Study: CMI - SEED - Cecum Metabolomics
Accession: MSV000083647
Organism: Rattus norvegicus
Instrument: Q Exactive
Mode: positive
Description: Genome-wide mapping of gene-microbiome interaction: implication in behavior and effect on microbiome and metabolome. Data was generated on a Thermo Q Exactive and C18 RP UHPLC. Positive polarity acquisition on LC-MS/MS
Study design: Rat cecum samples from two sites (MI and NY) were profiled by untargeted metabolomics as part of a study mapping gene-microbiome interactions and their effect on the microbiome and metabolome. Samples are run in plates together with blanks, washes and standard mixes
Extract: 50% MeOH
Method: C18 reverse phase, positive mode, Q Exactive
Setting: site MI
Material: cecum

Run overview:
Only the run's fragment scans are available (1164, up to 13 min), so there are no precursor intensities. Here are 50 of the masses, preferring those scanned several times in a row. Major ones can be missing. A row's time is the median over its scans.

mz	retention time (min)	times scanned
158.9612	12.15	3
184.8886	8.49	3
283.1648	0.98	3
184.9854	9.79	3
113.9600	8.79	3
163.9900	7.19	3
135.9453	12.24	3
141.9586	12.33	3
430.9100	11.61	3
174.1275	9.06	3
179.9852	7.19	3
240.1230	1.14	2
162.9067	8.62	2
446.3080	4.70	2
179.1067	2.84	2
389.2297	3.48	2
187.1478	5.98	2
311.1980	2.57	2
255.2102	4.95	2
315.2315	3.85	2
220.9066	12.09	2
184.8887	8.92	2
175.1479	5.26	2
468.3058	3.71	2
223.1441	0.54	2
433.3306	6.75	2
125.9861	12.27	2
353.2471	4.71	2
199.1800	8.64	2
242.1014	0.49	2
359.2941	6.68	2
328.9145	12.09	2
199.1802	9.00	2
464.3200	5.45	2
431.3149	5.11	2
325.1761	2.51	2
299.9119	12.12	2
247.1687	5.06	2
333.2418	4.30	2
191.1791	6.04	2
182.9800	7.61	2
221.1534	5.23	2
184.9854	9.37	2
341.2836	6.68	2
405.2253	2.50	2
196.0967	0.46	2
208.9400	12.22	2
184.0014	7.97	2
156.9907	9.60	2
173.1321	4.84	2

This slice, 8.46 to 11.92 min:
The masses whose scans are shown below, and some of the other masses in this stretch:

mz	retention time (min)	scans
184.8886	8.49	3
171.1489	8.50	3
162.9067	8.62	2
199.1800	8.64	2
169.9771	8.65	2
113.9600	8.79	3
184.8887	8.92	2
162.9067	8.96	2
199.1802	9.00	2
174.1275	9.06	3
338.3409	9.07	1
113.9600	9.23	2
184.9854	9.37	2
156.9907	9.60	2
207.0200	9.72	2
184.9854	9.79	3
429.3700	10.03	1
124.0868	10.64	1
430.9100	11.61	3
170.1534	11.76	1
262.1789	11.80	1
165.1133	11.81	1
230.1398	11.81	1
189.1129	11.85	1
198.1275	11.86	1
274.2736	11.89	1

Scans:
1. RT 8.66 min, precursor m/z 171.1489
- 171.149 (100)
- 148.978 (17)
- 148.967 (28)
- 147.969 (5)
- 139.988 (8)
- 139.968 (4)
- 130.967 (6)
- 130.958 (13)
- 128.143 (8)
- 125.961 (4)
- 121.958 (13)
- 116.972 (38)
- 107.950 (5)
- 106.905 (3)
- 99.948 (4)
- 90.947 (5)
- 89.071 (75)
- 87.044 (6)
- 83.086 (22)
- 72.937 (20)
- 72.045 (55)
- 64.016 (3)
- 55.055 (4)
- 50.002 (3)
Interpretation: Ion C9H19N2O+, likely [M+H]+ of C9H18N2O; structure open.
Peaks: 50.002: C3N+; 55.055: C4H7+; 72.045: C3H6NO+ loss of C6H13N; 83.086: C6H11+ loss of C3H8N2O; 89.071: C3H9N2O+ loss of C6H10; 128.143: C8H18N+ loss of HNCO; 171.149: C9H19N2O+ (precursor)
Ranked candidates for C9H18N2O [M+H]+: 3-Cyclohexyl-1,1-dimethylurea, CN(C)C(=O)NC1CCCCC1, p=31%; other, p=69%

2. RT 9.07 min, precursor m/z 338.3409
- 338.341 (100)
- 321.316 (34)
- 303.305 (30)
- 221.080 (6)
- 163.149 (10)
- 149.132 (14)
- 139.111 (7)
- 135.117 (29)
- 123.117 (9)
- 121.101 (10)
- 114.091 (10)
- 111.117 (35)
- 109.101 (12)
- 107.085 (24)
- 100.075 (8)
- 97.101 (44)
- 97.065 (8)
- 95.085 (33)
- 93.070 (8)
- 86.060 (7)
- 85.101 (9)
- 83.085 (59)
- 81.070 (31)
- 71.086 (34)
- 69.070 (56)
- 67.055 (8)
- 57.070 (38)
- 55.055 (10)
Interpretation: [M+H]+ of FA 22:1 amide, C22H43NO; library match, given at the level the spectrum supports. The chain is known only by its carbons and double bonds. Class: fatty acid amide.
Peaks: 55.055: C4H7+; 57.070: C4H9+; 67.055: C5H7+; 69.070: C5H9+; 71.086: C5H11+; 81.070: C6H9+; 83.085: C6H11+; 85.101: C6H13+; 86.060: C4H8NO+; 93.070: C7H9+; 95.085: C7H11+; 97.065: C6H9O+; 97.101: C7H13+; 100.075: C5H10NO+; 107.085: C8H11+; 109.101: C8H13+; 111.117: C8H15+; 114.091: C6H12NO+; 121.101: C9H13+; 123.117: C9H15+; 135.117: C10H15+; 139.111: C9H15O+; 149.132: C11H17+; 163.149: C12H19+; 303.305: C22H39+ loss of H2O + NH3; 321.316: C22H41O+ loss of NH3; 338.341: C22H44NO+ (precursor)

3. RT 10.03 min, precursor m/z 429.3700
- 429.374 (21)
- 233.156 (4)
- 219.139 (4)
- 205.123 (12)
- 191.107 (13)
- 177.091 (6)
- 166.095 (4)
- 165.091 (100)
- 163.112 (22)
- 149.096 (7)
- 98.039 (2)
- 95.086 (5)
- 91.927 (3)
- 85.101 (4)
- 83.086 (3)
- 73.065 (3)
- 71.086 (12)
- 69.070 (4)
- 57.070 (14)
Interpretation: Ion formula C29H49O2+; adduct and structure open. Class: Prenol lipids.
Peaks: 57.070: C4H9+; 71.086: C5H11+; 85.101: C6H13+; 95.086: C7H11+; 149.096: C10H13O+; 163.112: C11H15O+; 165.091: C10H13O2+; 177.091: C11H13O2+; 191.107: C12H15O2+; 205.123: C13H17O2+; 429.374: C29H49O2+ (precursor)
Ranked candidates: Cc1c(C)c2c(c(C)c1O)C=CC(C)(CCCC(C)CCCC(C)CCCC(C)C)O2 as [M+H]+, p=12%; Tocopherylquinone, CC1=C(C)C(=O)C(CCC(C)(O)CCCC(C)CCCC(C)CCCC(C)C)=C(C)C1=O as [M+H-H2O]+, p=9%; Cc1c(C)c2c(c(C)c1O)CCC(C)(CCCC(C)CCCC(C)CCCC(C)(C)O)O2 as [M+H-H2O]+, p=4%; 13-hydroxy-alpha-tocopherol, Cc1c(C)c2c(c(C)c1O)CCC(C)(CCCC(C)CCCC(C)CCCC(C)CO)O2 as [M+H-H2O]+, p=3%; other, p=72%

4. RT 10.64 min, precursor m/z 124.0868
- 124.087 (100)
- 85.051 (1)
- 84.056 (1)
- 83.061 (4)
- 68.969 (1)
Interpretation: Ion formula C6H10N3+; adduct and structure open.
Peaks: 83.061: C4H7N2+ loss of C2H3N; 84.056: C3H6N3+ loss of C3H4; 124.087: C6H10N3+ (precursor)

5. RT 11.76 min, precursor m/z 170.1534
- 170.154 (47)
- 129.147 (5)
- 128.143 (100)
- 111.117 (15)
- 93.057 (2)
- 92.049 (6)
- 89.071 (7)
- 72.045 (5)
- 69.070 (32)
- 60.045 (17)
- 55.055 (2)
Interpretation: Ion formula C10H20NO+; adduct and structure open.
Peaks: 60.045: C2H6NO+; 69.070: C5H9+; 72.045: C3H6NO+ loss of C7H14; 111.117: C8H15+ loss of C2H5NO; 128.143: C8H18N+ loss of C2H2O; 170.154: C10H20NO+ (precursor)

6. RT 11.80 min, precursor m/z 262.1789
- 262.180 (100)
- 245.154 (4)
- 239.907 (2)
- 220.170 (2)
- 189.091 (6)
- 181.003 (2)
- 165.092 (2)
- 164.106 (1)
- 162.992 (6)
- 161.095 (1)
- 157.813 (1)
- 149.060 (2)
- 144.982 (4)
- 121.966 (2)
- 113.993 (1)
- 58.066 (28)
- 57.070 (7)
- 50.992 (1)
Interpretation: Ion formula C16H24NO2+; adduct and structure open.
Peaks: 57.070: C4H9+; 58.066: C3H8N+; 149.060: C9H9O2+; 164.106: C10H14NO+ loss of C6H10O; 165.092: C10H13O2+ loss of C6H11N; 189.091: C12H13O2+ loss of C4H11N; 220.170: C14H22NO+ loss of C2H2O; 245.154: C16H21O2+ loss of NH3; 262.180: C16H24NO2+ (precursor)

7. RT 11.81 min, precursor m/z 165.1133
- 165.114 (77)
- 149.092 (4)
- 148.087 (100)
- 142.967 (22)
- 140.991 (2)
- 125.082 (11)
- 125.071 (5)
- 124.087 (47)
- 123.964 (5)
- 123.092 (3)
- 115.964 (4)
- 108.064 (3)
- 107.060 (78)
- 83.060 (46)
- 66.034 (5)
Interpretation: Ion formula C8H13N4+; adduct and structure open.
Peaks: 66.034: C4H4N+ loss of C4H9N3; 83.060: C4H7N2+ loss of C4H6N2; 107.060: C6H7N2+ loss of C2H6N2; 124.087: C6H10N3+ loss of C2H3N; 125.082: C5H9N4+ loss of C3H4; 148.087: C8H10N3+ loss of NH3; 165.114: C8H13N4+ (precursor)

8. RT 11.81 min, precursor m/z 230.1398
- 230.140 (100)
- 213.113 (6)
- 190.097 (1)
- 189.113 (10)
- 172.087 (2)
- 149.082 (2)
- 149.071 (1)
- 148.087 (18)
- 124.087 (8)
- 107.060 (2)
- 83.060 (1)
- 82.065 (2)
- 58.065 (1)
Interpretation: Ion formula C12H16N5+; adduct and structure open. Class: Diazines.
Peaks: 58.065: C3H8N+; 82.065: C5H8N+; 83.060: C4H7N2+; 107.060: C6H7N2+; 124.087: C6H10N3+; 148.087: C8H10N3+ loss of C4H6N2; 149.082: C7H9N4+ loss of C5H7N; 172.087: C10H10N3+ loss of C2H6N2; 189.113: C10H13N4+ loss of C2H3N; 213.113: C12H13N4+ loss of NH3; 230.140: C12H16N5+ (precursor)

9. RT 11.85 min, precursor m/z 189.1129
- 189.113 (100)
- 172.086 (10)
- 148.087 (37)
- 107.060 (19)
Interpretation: Ion formula C10H13N4+; adduct and structure open. May be an in-source fragment.
Peaks: 107.060: C6H7N2+ loss of C4H6N2; 148.087: C8H10N3+ loss of C2H3N; 172.086: C10H10N3+ loss of NH3; 189.113: C10H13N4+ (precursor)

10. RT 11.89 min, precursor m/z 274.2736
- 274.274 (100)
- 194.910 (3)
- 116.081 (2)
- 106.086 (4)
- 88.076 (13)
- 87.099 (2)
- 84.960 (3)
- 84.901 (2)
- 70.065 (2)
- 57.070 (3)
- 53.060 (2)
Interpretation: Ion formula C16H36NO2+; adduct and structure open.
Peaks: 57.070: C4H9+; 70.065: C4H8N+; 88.076: C4H10NO+; 106.086: C4H12NO2+; 274.274: C16H36NO2+ (precursor)

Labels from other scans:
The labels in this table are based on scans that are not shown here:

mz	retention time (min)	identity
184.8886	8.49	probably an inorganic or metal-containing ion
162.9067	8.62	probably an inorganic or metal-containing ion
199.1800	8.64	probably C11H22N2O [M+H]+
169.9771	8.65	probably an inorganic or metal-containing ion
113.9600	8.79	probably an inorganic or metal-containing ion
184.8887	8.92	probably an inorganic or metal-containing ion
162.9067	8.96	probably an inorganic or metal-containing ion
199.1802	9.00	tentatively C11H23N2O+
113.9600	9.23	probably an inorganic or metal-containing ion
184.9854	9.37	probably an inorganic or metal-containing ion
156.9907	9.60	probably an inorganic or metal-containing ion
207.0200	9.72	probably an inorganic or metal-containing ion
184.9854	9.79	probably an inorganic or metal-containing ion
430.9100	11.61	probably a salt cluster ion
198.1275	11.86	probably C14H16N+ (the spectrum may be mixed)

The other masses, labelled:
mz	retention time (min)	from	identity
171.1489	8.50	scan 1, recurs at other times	probably C9H18N2O [M+H]+ (perhaps background, or a peak's tail)
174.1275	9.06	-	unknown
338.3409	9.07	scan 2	putatively FA 22:1 amide, C22H43NO [M+H]+, usually a lab contaminant
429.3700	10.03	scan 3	C29H49O2+
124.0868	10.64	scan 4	C6H10N3+
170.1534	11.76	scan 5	C10H20NO+
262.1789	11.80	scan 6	C16H24NO2+
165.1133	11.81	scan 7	C8H13N4+
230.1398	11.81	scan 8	C12H16N5+
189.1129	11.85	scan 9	C10H13N4+
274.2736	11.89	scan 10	C16H36NO2+